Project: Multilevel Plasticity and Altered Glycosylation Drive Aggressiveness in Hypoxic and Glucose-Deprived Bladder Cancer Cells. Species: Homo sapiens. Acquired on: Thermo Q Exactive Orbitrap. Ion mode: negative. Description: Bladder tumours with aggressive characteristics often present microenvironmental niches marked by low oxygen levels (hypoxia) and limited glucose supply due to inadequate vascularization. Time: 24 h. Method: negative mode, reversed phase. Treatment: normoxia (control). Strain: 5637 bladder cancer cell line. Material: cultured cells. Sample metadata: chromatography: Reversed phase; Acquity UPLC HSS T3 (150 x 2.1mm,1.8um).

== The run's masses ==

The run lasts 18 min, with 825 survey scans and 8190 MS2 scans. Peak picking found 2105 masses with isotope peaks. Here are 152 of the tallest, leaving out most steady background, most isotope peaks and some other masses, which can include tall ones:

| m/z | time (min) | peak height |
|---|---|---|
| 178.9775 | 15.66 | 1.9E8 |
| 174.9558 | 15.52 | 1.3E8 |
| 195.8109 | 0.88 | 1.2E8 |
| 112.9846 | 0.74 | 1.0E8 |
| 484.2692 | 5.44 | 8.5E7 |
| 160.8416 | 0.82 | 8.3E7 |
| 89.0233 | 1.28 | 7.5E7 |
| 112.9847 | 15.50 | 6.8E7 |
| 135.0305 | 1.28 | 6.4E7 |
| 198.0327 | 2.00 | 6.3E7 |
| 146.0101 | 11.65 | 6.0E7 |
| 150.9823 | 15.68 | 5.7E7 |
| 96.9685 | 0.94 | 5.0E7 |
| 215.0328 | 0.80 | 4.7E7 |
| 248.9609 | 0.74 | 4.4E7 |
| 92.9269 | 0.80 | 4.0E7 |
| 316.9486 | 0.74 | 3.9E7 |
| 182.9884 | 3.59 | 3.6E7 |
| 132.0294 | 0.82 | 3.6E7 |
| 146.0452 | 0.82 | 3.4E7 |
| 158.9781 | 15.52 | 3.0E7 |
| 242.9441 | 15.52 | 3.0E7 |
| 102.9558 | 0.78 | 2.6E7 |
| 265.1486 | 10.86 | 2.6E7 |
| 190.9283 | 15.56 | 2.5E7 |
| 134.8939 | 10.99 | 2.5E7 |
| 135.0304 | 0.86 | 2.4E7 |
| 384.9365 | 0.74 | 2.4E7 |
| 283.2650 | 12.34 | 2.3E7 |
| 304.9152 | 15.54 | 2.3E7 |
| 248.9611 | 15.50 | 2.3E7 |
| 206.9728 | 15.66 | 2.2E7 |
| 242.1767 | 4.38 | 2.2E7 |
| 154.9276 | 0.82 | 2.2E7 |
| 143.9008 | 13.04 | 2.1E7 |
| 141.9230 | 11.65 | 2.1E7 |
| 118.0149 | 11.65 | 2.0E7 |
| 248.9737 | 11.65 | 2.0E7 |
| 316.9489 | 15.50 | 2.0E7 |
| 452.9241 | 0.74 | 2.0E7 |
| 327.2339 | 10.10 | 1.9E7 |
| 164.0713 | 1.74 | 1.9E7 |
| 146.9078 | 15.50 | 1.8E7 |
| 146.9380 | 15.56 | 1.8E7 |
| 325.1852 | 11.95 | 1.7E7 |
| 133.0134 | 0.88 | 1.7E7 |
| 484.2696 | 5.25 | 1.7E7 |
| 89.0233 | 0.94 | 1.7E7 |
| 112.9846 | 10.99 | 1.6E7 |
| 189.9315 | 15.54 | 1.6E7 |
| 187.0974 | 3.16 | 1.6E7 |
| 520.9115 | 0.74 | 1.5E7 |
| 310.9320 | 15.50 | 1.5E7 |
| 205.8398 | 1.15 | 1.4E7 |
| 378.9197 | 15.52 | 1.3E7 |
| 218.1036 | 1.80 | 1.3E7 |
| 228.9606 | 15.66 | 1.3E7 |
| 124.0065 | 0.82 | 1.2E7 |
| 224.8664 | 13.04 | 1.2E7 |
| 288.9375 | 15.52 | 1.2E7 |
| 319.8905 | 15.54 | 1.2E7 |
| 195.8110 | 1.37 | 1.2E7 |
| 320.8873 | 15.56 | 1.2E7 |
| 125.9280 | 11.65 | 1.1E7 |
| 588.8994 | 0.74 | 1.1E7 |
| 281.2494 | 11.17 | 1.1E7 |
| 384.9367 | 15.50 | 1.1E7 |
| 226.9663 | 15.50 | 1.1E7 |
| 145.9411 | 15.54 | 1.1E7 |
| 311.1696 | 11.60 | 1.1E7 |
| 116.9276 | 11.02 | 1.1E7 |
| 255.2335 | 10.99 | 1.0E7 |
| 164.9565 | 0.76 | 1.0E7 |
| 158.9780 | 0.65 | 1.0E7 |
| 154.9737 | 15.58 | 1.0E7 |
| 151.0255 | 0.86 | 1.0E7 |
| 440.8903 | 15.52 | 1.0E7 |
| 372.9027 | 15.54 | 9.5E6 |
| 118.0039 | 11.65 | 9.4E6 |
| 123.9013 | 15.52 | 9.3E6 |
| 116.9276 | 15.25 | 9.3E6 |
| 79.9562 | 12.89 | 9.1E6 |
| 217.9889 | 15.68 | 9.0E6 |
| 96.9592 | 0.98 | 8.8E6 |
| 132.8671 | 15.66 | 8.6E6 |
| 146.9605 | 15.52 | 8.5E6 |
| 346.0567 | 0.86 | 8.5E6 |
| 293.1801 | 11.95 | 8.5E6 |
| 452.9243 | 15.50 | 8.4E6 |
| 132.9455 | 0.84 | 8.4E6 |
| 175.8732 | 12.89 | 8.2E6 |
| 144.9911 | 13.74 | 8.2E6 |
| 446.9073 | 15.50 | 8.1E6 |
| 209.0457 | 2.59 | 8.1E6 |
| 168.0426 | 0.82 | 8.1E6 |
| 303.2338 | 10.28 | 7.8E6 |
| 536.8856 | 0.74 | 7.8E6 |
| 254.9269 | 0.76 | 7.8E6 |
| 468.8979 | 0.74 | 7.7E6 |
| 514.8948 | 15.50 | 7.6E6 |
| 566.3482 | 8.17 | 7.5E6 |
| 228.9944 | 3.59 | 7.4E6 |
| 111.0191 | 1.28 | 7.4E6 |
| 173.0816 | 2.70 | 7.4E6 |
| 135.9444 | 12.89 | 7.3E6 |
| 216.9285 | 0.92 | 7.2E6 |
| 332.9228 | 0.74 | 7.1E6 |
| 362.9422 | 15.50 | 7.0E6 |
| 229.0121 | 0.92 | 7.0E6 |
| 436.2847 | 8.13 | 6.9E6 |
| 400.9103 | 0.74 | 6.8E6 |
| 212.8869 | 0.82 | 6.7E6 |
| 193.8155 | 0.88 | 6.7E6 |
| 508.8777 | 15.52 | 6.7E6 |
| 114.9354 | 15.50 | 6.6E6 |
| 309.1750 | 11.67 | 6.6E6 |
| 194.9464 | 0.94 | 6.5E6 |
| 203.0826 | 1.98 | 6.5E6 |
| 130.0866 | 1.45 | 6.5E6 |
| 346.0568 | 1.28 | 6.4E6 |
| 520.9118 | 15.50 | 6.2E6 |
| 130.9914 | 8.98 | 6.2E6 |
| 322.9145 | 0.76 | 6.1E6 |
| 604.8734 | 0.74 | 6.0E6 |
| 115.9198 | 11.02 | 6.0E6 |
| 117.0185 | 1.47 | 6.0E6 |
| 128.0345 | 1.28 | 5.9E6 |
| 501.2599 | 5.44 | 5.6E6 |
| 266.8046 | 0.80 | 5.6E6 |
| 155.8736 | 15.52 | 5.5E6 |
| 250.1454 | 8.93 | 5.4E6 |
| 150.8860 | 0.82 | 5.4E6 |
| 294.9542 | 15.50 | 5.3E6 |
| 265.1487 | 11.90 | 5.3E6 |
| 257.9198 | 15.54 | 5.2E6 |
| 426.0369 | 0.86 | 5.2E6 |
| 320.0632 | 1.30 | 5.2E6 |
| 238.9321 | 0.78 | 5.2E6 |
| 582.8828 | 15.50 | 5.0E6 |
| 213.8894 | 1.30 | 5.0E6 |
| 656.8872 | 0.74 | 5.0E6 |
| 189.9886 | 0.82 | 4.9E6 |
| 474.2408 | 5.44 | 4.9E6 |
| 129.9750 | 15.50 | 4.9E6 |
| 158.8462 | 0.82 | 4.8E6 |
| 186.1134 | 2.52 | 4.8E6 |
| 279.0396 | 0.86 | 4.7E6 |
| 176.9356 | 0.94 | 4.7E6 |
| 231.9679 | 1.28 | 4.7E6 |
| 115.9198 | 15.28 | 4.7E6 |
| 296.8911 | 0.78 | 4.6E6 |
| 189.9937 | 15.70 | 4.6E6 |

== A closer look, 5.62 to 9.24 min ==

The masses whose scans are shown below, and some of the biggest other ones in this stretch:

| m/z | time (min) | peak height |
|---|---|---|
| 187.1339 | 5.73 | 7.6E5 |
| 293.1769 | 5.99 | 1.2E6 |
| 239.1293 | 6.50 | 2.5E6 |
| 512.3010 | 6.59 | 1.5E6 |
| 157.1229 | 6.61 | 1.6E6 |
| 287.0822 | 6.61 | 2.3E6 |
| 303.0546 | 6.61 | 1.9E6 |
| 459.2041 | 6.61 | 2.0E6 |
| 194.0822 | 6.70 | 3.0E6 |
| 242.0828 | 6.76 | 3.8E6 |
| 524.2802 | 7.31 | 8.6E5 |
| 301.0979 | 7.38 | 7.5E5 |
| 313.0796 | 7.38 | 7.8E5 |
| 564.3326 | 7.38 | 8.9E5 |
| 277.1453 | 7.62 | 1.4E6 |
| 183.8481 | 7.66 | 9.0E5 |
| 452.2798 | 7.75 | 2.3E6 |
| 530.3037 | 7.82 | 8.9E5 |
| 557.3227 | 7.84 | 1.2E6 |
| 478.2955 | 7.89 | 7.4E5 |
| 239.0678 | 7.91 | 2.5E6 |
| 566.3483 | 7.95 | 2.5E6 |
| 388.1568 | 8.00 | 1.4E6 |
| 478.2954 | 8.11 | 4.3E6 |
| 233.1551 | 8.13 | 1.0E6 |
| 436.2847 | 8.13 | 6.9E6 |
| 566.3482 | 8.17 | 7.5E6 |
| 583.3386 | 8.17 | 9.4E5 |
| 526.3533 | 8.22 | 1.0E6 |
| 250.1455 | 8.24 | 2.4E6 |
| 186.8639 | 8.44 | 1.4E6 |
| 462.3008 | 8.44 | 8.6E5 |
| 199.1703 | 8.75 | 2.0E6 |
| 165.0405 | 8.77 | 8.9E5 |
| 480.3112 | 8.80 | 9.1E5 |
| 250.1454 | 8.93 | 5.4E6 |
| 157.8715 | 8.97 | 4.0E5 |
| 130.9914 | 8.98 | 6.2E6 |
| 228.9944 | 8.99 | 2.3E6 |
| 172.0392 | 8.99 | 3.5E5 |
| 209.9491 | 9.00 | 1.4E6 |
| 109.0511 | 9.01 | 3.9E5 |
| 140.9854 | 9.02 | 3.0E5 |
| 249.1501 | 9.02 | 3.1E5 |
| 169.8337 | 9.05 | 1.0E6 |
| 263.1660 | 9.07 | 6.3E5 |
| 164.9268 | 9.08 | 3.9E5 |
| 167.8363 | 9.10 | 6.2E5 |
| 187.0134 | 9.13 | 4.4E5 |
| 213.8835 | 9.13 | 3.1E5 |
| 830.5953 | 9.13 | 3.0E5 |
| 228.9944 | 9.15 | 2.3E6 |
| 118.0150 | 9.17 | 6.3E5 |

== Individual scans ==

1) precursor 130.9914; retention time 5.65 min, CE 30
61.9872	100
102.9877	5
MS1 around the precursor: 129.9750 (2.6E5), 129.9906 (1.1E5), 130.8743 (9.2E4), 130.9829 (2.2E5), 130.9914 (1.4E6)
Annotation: Likely inorganic or metal-containing ion. This scan alone may not settle the call.

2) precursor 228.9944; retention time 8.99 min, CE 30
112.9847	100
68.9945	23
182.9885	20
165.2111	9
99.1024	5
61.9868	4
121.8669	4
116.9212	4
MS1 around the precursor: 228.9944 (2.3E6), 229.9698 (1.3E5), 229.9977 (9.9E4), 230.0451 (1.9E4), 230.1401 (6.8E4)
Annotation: The ion is C4H3F6O4-. This scan alone may not settle the call.

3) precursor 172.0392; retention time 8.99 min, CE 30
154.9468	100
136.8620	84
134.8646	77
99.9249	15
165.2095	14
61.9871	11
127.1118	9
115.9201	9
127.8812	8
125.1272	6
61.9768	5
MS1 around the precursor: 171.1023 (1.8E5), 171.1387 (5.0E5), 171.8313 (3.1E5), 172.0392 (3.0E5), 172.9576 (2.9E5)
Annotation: Likely inorganic or metal-containing ion. The spectrum may be mixed.

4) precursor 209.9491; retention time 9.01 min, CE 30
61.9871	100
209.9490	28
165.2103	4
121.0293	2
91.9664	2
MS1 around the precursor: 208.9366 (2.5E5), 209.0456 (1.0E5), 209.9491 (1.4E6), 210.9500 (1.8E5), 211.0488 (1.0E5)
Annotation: Likely inorganic or metal-containing ion. This scan alone may not settle the call.

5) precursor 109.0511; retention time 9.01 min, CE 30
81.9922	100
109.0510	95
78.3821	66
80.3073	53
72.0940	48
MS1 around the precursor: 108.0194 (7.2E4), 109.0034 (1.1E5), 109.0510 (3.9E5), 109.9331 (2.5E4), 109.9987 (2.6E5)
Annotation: Ion formula probably C3H9O4-. This scan alone may not settle the call. Much of the strong signal is not assigned to this ion.

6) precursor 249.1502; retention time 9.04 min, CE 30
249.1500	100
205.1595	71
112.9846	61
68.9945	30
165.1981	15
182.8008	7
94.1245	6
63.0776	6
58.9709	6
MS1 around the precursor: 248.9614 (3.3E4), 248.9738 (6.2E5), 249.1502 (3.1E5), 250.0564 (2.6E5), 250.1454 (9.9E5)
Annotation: Ion formula probably C15H21O3-. The call may need more than this one scan. The spectrum may be mixed.

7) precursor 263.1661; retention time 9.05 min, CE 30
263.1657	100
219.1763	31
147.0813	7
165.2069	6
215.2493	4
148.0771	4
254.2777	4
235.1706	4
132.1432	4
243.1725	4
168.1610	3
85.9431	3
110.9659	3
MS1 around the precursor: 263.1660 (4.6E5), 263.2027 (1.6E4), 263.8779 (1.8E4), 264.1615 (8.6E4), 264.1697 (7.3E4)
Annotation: Ion formula probably C16H23O3-. This scan alone may not settle the call.
Peak assignments: 147.0813: C10H11O- | 219.1763: C15H23O- | 235.1706: C15H23O2- | 263.1657: C16H23O3- precursor

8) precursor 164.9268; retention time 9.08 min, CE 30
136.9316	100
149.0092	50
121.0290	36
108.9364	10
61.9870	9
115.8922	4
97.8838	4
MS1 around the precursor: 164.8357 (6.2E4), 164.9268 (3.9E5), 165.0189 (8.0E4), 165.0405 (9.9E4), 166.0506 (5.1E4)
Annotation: Likely inorganic or metal-containing ion.

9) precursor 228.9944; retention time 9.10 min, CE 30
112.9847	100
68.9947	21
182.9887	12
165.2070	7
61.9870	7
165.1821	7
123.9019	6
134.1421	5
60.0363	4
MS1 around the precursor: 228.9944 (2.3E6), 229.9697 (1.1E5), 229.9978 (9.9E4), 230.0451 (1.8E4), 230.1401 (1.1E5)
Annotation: The ion is C4H3F6O4-. This scan alone may not settle the call.

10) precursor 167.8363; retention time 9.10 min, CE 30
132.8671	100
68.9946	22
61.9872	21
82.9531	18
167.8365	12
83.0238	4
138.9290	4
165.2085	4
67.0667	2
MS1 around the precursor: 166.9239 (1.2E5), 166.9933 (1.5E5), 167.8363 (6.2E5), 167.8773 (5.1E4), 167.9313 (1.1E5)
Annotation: Likely inorganic or metal-containing ion.

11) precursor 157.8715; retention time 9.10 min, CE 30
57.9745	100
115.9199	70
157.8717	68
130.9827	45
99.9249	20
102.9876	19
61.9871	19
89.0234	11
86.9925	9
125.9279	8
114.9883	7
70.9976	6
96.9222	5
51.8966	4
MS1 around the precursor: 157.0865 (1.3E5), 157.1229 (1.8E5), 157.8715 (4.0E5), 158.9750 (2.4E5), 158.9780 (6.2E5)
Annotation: Likely inorganic or metal-containing ion. The spectrum may be mixed.

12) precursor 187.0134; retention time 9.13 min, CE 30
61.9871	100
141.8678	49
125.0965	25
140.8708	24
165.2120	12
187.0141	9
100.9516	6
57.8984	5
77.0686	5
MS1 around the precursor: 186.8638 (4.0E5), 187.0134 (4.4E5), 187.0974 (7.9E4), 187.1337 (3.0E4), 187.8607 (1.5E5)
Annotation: Likely inorganic or metal-containing ion. The spectrum may be mixed.

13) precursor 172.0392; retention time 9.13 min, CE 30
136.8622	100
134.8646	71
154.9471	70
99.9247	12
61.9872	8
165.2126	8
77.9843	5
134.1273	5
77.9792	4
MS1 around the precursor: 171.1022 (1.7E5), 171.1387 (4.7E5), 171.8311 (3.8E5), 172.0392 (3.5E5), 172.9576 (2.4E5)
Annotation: Likely inorganic or metal-containing ion. The spectrum may be mixed.

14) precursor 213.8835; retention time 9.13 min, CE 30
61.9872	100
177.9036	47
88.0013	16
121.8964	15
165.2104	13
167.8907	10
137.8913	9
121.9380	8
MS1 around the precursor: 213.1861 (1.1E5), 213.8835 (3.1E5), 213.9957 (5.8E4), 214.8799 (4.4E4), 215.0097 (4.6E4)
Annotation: Likely inorganic or metal-containing ion.

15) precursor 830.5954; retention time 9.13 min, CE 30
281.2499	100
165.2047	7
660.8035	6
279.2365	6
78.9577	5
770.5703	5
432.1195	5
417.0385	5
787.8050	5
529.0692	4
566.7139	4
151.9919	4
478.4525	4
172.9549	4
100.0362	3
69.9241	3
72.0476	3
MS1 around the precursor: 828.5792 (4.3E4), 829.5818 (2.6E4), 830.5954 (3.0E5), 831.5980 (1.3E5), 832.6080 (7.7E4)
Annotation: Level 3: PC 18:1_18:1 | C44H84NO8P | [M+HCOO]-.
Peak assignments: 281.2499: C18H33O2- | 770.5703: C43H81NO8P-

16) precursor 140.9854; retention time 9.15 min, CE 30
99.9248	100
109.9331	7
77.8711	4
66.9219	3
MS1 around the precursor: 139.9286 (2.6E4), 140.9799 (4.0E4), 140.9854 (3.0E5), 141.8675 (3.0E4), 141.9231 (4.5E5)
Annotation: Likely inorganic or metal-containing ion.

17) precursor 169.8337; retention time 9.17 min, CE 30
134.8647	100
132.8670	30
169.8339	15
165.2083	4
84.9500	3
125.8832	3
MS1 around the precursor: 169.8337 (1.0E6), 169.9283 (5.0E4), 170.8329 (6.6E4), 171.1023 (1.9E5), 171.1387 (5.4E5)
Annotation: Likely inorganic or metal-containing ion.

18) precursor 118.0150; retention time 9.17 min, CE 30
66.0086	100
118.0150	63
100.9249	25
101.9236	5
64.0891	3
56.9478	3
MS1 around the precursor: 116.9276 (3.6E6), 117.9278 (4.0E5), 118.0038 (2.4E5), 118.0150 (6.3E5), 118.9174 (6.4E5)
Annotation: The ion is C3H4NO4-. This scan alone may not settle the call. The spectrum may be mixed.

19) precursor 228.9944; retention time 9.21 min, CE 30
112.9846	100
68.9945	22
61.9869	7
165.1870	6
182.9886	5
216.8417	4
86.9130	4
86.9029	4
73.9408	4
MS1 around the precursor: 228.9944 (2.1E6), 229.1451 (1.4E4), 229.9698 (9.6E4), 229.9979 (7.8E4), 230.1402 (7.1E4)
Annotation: The ion is C4H3F6O4-. This scan alone may not settle the call.

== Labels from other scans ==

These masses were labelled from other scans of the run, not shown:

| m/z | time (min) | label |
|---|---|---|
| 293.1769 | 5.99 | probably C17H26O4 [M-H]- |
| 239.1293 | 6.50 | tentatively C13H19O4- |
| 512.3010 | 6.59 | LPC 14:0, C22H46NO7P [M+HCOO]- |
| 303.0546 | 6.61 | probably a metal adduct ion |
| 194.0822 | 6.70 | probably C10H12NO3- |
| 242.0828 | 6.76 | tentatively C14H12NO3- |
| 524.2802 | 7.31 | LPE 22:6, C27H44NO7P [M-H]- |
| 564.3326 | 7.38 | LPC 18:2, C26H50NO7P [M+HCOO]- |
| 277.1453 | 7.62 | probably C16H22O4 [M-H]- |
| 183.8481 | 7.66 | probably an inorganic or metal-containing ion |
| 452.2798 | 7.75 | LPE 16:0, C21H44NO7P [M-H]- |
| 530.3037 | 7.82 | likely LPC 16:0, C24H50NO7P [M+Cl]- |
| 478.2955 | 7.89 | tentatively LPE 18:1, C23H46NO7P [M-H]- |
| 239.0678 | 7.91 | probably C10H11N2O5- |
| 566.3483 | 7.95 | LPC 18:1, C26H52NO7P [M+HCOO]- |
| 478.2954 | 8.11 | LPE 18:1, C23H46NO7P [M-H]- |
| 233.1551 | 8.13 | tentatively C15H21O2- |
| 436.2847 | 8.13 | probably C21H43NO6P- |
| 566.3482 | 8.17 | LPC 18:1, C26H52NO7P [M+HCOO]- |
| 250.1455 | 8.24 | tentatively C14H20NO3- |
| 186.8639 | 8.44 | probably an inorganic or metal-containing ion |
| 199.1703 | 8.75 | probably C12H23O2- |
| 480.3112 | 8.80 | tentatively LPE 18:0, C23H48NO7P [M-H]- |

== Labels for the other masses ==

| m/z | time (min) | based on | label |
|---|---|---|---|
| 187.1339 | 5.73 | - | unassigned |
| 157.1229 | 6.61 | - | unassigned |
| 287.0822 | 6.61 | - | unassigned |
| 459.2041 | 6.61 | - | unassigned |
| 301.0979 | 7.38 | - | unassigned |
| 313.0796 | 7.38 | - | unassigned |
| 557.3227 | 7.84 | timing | probably [M+NO3]- of the molecule that gives 530.3037 (likely LPC 16:0) |
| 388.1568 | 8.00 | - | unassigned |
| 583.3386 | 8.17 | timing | probably [M+NO3]- of the molecule that gives 566.3482 (LPC 18:1) |
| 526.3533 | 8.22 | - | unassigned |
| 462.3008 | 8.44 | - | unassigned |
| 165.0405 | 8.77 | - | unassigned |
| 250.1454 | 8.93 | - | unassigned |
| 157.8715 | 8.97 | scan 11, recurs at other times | probably an inorganic or metal-containing ion (perhaps background, or a peak's tail) |
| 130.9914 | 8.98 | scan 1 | probably an inorganic or metal-containing ion |
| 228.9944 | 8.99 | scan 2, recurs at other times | probably C4H3F6O4- (perhaps background, or a peak's tail) |
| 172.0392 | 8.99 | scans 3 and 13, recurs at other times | probably an inorganic or metal-containing ion (perhaps background, or a peak's tail) |
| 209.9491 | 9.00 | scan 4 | probably an inorganic or metal-containing ion |
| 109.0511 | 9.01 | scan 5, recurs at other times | tentatively C3H9O4- (the spectrum may be mixed) (perhaps background, or a peak's tail) |
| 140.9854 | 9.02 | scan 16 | probably an inorganic or metal-containing ion |
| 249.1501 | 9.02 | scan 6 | tentatively C15H21O3- (the spectrum may be mixed) |
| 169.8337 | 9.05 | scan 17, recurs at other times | probably an inorganic or metal-containing ion (perhaps background, or a peak's tail) |
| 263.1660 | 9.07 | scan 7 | tentatively C16H23O3- |
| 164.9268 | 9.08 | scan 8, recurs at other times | probably an inorganic or metal-containing ion (perhaps background, or a peak's tail) |
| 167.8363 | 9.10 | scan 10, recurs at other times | probably an inorganic or metal-containing ion (perhaps background, or a peak's tail) |
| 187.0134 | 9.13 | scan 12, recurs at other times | probably an inorganic or metal-containing ion (perhaps background, or a peak's tail) |
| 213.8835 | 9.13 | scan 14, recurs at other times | probably an inorganic or metal-containing ion (perhaps background, or a peak's tail) |
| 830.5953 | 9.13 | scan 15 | PC 18:1_18:1, C44H84NO8P [M+HCOO]- |
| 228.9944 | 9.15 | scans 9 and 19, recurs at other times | probably C4H3F6O4- (perhaps background, or a peak's tail) |
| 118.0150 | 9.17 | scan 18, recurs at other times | probably C3H4NO4- (the spectrum may be mixed) (perhaps background, or a peak's tail) |

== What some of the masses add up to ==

- At 7.82 min, 2 masses probably come from one molecule, likely LPC 16:0 (C24H50NO7P): 530.3037 [M+Cl]- and 557.3227 [M+NO3]-.
- At 8.17 min, 2 masses probably come from one molecule, LPC 18:1 (C26H52NO7P): 566.3482 [M+HCOO]- and 583.3386 [M+NO3]-.